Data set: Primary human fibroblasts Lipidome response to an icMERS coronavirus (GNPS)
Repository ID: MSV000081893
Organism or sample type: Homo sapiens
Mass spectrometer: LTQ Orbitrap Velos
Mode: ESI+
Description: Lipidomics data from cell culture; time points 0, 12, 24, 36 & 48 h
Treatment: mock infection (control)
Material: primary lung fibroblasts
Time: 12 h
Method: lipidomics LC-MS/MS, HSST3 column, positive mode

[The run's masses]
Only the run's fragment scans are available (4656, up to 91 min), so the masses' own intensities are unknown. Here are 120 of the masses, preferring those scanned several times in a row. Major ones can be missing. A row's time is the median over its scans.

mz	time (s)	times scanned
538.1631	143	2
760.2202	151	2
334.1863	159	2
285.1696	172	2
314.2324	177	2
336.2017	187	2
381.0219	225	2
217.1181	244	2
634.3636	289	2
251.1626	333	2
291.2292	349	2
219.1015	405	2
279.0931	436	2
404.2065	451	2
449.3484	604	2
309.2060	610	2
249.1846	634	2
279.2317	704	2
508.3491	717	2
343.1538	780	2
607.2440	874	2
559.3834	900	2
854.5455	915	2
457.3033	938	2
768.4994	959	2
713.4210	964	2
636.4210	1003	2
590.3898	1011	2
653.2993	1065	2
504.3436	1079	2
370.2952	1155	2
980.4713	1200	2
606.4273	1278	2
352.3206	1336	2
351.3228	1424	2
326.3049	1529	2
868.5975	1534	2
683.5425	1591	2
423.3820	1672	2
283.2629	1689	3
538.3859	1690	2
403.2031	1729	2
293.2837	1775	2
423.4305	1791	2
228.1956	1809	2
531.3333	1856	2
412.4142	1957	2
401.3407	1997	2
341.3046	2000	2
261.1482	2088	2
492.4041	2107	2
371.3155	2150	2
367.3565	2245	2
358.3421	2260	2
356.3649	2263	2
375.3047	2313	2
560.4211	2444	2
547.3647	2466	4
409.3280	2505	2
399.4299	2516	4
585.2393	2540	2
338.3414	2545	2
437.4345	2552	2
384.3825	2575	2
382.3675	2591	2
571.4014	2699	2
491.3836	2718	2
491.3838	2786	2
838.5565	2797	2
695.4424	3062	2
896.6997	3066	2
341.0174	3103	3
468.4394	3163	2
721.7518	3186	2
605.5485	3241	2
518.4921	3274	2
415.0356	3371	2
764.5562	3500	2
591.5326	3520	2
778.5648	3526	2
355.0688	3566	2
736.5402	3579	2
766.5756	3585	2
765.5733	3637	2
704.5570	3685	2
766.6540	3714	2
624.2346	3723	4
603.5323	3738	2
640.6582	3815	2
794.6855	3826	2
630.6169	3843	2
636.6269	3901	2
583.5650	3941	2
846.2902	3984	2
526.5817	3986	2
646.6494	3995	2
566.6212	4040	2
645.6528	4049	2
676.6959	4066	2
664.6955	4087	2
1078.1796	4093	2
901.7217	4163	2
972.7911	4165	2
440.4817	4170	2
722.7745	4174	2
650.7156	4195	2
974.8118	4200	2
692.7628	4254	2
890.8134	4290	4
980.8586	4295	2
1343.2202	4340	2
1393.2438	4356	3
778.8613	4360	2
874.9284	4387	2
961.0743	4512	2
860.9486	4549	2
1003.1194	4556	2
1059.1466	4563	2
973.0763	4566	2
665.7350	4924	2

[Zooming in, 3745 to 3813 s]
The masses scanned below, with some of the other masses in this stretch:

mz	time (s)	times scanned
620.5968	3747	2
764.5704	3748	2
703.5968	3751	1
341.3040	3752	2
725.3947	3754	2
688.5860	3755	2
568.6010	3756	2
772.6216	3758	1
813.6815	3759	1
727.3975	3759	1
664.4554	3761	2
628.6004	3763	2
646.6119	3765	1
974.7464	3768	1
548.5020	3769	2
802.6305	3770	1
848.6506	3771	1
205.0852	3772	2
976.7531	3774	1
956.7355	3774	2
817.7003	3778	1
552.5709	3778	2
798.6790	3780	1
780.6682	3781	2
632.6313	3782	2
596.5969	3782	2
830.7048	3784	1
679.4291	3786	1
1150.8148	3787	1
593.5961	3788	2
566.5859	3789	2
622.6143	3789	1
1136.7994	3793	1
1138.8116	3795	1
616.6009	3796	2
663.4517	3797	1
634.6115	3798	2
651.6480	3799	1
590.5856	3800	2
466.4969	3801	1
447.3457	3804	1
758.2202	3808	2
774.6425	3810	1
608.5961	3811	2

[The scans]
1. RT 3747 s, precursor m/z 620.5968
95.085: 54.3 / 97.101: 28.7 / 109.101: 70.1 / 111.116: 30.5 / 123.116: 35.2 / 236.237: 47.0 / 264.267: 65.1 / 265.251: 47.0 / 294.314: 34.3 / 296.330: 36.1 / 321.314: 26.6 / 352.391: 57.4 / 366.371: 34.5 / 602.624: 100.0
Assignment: Ion formula probably C40H78NO3+. (p = 0.67).
Peak formulas, by exact mass:
  95.085 C7H11+
  97.101 C7H13+
  109.101 C8H13+
  111.116 C8H15+
  123.116 C9H15+
  236.237 C16H30N+
  264.267 C18H34N+
  265.251 C18H33O+
  294.314 C20H40N+
  296.330 C20H42N+
  321.314 C22H41O+
  352.391 C24H50N+
  366.371 C24H48NO+

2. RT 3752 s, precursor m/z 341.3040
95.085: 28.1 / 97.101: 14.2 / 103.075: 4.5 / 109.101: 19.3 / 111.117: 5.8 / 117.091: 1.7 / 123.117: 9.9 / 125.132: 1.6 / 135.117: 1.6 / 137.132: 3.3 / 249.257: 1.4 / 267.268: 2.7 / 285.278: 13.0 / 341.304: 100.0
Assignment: The ion is C21H41O3+. Possibly formed in the source. (p = 1.00).
Peak formulas, by exact mass:
  95.085 C7H11+
  97.101 C7H13+
  103.075 C5H11O2+
  109.101 C8H13+
  111.117 C8H15+
  117.091 C6H13O2+
  123.117 C9H15+
  125.132 C9H17+
  135.117 C10H15+
  137.132 C10H17+
  249.257 C18H33+ (C3H8O3 lost)
  267.268 C18H35O+ (C3H6O2 lost)
  285.278 C18H37O2+ (C3H4O lost)
  341.304 C21H41O3+ precursor

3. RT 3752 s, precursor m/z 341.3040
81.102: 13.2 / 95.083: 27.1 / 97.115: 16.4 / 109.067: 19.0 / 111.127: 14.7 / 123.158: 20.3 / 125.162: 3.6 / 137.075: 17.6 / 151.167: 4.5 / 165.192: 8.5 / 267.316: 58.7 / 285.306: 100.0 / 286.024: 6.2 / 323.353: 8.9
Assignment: The ion is C21H41O3+. A better scan would help confirm this.

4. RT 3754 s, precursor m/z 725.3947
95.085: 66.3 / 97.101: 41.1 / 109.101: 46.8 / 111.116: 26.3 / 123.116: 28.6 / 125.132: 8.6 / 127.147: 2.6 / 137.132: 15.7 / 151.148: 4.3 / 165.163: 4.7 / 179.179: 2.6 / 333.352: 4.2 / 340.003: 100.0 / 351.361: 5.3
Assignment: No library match. Formula: undetermined. Low-mass fragments fit 137.132 C10H17+, 125.132 C9H17+, 123.116 C9H15+, 111.116 C8H15+, 109.101 C8H13+, 97.101 C7H13+, 95.085 C7H11+.

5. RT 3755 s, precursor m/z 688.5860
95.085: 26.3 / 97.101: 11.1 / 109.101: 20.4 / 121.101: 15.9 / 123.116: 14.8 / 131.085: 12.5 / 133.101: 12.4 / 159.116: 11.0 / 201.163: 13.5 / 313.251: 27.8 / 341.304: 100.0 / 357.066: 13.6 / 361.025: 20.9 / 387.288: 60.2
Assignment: Lipid: DG 18:0_22:5 (C43H74O5, [M+NH4]+).
Peak formulas, by exact mass:
  95.085 C7H11+
  97.101 C7H13+
  109.101 C8H13+
  121.101 C9H13+
  123.116 C9H15+
  131.085 C10H11+
  133.101 C10H13+
  159.116 C12H15+
  201.163 C15H21+
  313.251 C22H33O+
  341.304 C21H41O3+
  387.288 C25H39O3+

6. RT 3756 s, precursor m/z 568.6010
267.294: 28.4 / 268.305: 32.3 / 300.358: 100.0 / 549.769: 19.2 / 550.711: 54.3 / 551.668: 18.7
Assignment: Ion formula probably C37H78NO2+.

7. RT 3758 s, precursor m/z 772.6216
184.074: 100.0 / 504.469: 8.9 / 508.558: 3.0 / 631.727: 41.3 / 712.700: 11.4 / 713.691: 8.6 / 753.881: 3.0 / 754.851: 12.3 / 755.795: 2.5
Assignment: [M+H]+ of PC O-36:2, C44H86NO7P (rule-based lipid annotation).

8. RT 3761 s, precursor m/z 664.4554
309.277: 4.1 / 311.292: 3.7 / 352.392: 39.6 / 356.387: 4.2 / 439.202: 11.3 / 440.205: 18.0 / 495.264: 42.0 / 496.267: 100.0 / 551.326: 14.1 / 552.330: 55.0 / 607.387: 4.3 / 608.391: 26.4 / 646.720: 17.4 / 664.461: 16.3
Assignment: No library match. Ranked ion formulas (unconfirmed): C41H62NO6+, score 0.15. Losses from the precursor: C4H8 to 608.391.

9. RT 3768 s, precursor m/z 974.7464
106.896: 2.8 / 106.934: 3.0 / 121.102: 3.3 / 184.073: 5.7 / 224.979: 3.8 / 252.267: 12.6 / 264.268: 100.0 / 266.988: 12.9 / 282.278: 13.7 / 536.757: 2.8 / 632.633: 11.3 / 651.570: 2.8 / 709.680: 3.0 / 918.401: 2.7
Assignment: Likely formula C54H103NO13 ([M+H]+, ion C54H104NO13+). (p = 0.96).
Peak formulas, by exact mass:
  252.267 C17H34N+
  264.268 C18H34N+
  282.278 C18H36NO+
  632.633 C42H82NO2+
Chance of each structure for C54H103NO13 [M+H]+:
  13% CCCCCCCCCCCCCC=CC(O)C(COC1OC(CO)C(O)C(O)C1OC1OC(CO)C(O)C(O)C1O)NC(=O)CCCCCCCCCCCCCCCCCCCCCCC
  12% CCCCCCCCCCCCCC=CC(O)C(COC1OC(CO)C(O)C(OC2OC(CO)C(O)C(O)C2O)C1O)NC(=O)CCCCCCCCCCCCCCCCCCCCCCC
  75% none of these

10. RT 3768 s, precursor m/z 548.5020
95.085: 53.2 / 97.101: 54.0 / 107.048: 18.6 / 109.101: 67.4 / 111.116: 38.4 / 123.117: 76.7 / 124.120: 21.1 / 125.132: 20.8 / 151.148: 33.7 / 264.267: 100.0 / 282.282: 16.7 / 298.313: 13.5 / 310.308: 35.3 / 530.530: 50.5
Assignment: Likely the lipid Cer 35:3;O2 (C35H65NO3, [M+H]+). (p = 0.76).
Peak formulas, by exact mass:
  95.085 C7H11+
  97.101 C7H13+
  107.048 C7H7O+
  109.101 C8H13+
  111.116 C8H15+
  123.117 C9H15+
  125.132 C9H17+
  151.148 C11H19+
  264.267 C18H34N+
  310.308 C20H40NO+

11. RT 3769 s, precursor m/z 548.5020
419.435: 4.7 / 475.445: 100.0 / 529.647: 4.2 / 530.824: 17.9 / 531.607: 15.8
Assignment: Ion formula probably C35H66NO3+. A better scan would help confirm this. Much of the strong signal is not assigned to this ion.

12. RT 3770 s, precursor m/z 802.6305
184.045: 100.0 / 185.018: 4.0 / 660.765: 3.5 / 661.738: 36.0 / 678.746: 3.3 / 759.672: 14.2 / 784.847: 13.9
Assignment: The ion is C45H89NO8P+. A better scan would help confirm this.

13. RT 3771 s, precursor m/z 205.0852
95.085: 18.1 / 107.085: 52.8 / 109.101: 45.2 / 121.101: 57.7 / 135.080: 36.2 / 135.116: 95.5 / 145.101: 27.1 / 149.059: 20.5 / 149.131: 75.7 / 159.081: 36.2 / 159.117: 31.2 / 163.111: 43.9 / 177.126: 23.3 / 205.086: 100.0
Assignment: The ion is C12H13O3+.

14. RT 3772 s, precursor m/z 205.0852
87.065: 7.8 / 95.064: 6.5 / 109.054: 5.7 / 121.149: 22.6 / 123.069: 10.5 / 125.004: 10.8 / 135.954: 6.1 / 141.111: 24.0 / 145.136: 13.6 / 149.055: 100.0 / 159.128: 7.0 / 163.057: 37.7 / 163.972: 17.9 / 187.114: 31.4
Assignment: The ion is C12H13O3+. A better scan would help confirm this. Much of the strong signal is not assigned to this ion.

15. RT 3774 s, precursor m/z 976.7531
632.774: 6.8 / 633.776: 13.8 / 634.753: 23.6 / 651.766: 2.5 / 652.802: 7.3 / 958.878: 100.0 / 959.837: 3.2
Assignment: Ion formula probably C54H104NO13+. What was isolated is the M+2 isotope of that ion.

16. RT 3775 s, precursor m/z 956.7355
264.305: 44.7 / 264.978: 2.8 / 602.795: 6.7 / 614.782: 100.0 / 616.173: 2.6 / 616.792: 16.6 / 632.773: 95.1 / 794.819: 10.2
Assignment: The ion is C54H102NO12+. A better scan would help confirm this. Much of the strong signal is not assigned to this ion.

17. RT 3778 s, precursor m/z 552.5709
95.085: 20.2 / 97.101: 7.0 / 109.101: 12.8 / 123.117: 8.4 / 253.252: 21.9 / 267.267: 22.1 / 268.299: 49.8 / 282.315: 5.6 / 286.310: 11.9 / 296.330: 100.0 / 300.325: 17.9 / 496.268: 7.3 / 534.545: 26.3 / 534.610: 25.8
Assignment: Likely formula C36H73NO2 ([M+H]+, ion C36H74NO2+). (p = 0.74).
Peak formulas, by exact mass:
  95.085 C7H11+
  97.101 C7H13+
  109.101 C8H13+
  123.117 C9H15+
  253.252 C17H33O+
  267.267 C18H35O+
  268.299 C18H38N+
  282.315 C19H40N+
  286.310 C18H40NO+
  296.330 C20H42N+
  300.325 C19H42NO+
Chance of each structure for C36H73NO2 [M+H]+:
  6% N-(1-hydroxyoctadecan-2-yl)octadecanamide, CCCCCCCCCCCCCCCCCC(=O)NC(CO)CCCCCCCCCCCCCCCC
  5% N-hydroxy-N-octadecyloctadecanamide, CCCCCCCCCCCCCCCCCCN(O)C(=O)CCCCCCCCCCCCCCCCC
  89% none of these

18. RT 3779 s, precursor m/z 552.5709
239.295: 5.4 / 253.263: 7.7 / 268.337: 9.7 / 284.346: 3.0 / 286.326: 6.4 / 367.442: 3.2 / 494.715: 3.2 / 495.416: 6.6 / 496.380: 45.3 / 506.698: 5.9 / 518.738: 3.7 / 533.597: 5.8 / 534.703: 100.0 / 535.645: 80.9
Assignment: Ion formula probably C36H74NO2+. A better scan would help confirm this.

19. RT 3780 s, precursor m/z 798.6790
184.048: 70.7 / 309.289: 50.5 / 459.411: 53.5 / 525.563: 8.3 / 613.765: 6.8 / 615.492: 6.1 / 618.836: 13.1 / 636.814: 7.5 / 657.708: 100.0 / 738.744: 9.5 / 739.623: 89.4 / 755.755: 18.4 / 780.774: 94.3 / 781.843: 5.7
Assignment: Ion formula probably C47H92NO8+. This ion alone may not settle the call. Much of the strong signal is not assigned to this ion.

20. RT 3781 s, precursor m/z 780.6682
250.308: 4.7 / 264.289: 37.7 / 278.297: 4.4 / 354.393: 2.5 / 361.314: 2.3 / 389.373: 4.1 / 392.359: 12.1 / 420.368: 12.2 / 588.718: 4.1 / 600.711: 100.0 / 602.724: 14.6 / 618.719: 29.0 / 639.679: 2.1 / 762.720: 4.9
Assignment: The ion is C47H90NO7+. A better scan would help confirm this. Much of the strong signal is not assigned to this ion.

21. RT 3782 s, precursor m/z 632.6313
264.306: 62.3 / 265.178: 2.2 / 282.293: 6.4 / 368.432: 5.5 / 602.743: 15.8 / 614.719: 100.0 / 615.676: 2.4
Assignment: Reads as inorganic or metal-containing ion. (p = 0.80)

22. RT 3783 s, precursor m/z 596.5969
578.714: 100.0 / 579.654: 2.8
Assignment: Ion formula probably C38H78NO3+. Much of the strong signal is not assigned to this ion.

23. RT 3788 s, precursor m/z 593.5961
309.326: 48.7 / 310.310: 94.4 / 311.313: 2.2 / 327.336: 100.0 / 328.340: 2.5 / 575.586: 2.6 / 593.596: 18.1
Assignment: [M+H]+ of C38H76N2O2; a weak lead is CCCCCCCCCCCCCCCCCC(=O)NCCNC(=O)CCCCCCCCCCCCCCCCC or something close to it. (p = 0.52).
Peak formulas, by exact mass:
  309.326 C20H41N2+
  310.310 C20H40NO+
  327.336 C20H43N2O+
  593.596 C38H77N2O2+ precursor
Chance of each structure for C38H76N2O2 [M+H]+:
  44% CCCCCCCCCCCCCCCCCC(=O)NCCNC(=O)CCCCCCCCCCCCCCCCC
  56% none of these

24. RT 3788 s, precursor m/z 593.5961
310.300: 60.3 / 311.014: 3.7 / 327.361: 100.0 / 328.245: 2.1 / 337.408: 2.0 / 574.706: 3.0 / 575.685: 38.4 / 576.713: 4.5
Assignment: [M+H]+ of C38H76N2O2; probably CCCCCCCCCCCCCCCCCC(=O)NCCNC(=O)CCCCCCCCCCCCCCCCC or a near isomer. (p = 0.71). Class: Fatty Acyls. A better scan would help confirm this.
Peak formulas, by exact mass:
  327.361 C22H47O+

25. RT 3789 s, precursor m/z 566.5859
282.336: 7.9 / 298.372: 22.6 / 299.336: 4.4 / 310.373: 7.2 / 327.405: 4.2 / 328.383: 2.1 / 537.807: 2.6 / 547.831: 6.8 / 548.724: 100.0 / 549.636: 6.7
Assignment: Ion formula probably C37H76NO2+.

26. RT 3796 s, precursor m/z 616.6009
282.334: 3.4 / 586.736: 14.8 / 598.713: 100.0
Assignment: The ion is C41H78NO2+. A better scan would help confirm this. Much of the strong signal is not assigned to this ion.

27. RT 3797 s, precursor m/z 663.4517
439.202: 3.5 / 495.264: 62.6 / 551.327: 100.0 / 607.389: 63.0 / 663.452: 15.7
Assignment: [M+H]+ of C42H63O4P; probably Tris(2,4-di-tert-butylphenyl)phosphate, CC(C)(C)c1ccc(OP(=O)(Oc2ccc(C(C)(C)C)cc2C(C)(C)C)Oc2ccc(C(C)(C)C)cc2C(C)(C)C)c(C(C)(C)C)c1 or a near isomer. (p = 0.75). Class: Organic phosphoric acids and derivatives.
Peak formulas, by exact mass:
  495.264 C30H40O4P+
  551.327 C34H48O4P+
  607.389 C38H56O4P+ (C4H8 lost)
  663.452 C42H64O4P+ precursor
Chance of each structure for C42H63O4P [M+H]+:
  40% Tris(2,4-di-tert-butylphenyl)phosphate, CC(C)(C)c1ccc(OP(=O)(Oc2ccc(C(C)(C)C)cc2C(C)(C)C)Oc2ccc(C(C)(C)C)cc2C(C)(C)C)c(C(C)(C)C)c1
  4% tris(3,5-ditert-butylphenyl) phosphate, CC(C)(C)c1cc(OP(=O)(Oc2cc(C(C)(C)C)cc(C(C)(C)C)c2)Oc2cc(C(C)(C)C)cc(C(C)(C)C)c2)cc(C(C)(C)C)c1
  56% none of these

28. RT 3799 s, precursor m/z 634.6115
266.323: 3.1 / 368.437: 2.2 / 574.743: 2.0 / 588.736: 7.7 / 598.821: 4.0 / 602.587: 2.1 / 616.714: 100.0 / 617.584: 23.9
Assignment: The ion is C41H80NO3+. A better scan would help confirm this.

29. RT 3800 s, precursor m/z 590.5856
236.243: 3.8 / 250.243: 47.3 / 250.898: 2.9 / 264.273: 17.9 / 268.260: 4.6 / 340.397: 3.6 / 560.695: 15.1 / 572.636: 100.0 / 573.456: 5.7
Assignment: The ion is C39H76NO2+. A better scan would help confirm this. Much of the strong signal is not assigned to this ion.

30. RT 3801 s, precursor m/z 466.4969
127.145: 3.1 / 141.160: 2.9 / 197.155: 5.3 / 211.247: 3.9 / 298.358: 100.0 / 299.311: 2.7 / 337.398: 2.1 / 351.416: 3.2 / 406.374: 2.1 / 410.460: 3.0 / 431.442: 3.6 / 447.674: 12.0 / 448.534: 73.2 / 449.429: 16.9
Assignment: Ion formula probably C31H64NO+. A better scan would help confirm this.

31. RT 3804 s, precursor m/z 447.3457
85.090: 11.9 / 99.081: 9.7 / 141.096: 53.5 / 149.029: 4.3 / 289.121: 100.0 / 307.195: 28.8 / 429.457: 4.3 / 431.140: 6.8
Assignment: Ion formula probably C28H47O4+. Much of the strong signal is not assigned to this ion.

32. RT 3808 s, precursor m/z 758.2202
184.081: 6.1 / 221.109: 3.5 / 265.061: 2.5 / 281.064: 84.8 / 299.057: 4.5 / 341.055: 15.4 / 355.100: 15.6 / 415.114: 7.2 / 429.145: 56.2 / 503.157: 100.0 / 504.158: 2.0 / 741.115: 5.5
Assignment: Reads as siloxane background ion. A better scan would help confirm this. (p = 0.93)

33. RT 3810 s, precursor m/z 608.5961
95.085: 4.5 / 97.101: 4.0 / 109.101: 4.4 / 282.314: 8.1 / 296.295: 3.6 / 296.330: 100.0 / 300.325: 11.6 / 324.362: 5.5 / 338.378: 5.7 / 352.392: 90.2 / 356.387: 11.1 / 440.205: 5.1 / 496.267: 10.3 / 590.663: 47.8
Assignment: Likely formula C39H77NO3 ([M+H]+, ion C39H78NO3+). (p = 0.71).
Peak formulas, by exact mass:
  95.085 C7H11+
  109.101 C8H13+
  282.314 C19H40N+
  296.330 C20H42N+
  300.325 C19H42NO+
  324.362 C22H46N+
  338.378 C23H48N+
  352.392 C24H50N+
  356.387 C23H50NO+

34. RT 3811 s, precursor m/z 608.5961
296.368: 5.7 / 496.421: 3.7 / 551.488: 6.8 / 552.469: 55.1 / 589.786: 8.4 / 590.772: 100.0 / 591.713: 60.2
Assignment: The ion is C39H78NO3+. A better scan would help confirm this.

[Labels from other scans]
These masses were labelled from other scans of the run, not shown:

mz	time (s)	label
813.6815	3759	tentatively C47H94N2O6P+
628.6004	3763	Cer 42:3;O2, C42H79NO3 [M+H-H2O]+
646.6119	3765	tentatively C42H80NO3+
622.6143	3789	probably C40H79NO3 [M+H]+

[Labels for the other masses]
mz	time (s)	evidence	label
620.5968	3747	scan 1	tentatively C40H78NO3+
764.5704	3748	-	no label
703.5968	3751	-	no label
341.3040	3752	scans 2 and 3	C21H41O3+
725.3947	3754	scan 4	no label
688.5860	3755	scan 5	DG 18:0_22:5, C43H74O5 [M+NH4]+
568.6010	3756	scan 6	tentatively C37H78NO2+
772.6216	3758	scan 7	PC O-36:2, C44H86NO7P [M+H]+
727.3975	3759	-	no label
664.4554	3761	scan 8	no label
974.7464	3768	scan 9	probably C54H103NO13 [M+H]+
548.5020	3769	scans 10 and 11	likely Cer 35:3;O2, C35H65NO3 [M+H]+
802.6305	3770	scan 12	probably C45H89NO8P+
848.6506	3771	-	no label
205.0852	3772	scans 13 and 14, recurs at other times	probably C12H13O3+ (perhaps background, or a peak's tail)
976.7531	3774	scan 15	perhaps an isotope peak of C54H104NO13+
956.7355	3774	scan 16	probably C54H102NO12+ (the spectrum may be mixed)
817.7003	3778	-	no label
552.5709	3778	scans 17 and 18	probably C36H73NO2 [M+H]+
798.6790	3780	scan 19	tentatively C47H92NO8+ (the spectrum may be mixed)
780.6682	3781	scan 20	probably C47H90NO7+ (the spectrum may be mixed)
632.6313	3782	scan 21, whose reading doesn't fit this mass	no label
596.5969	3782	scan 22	tentatively C38H78NO3+ (the spectrum may be mixed)
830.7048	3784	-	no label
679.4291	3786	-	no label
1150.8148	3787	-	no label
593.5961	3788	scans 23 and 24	likely CCCCCCCCCCCCCCCCCC(=O)NCCNC(=O)CCCCCCCCCCCCCCCCC or an isomer, C38H76N2O2 [M+H]+, usually a lab contaminant
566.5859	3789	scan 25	tentatively C37H76NO2+
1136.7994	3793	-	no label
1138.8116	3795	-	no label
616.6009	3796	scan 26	probably C41H78NO2+ (the spectrum may be mixed)
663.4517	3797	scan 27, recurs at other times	likely Tris(2,4-di-tert-butylphenyl)phosphate or an isomer, C42H63O4P [M+H]+, usually a lab contaminant (perhaps background, or a peak's tail)
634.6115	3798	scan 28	probably C41H80NO3+
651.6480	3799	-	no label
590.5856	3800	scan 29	probably C39H76NO2+ (the spectrum may be mixed)
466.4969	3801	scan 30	tentatively C31H64NO+
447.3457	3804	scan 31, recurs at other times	tentatively C28H47O4+ (the spectrum may be mixed) (perhaps background, or a peak's tail)
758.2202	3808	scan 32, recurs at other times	probably a siloxane background ion (perhaps background, or a peak's tail)
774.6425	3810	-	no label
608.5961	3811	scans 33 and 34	probably C39H77NO3 [M+H]+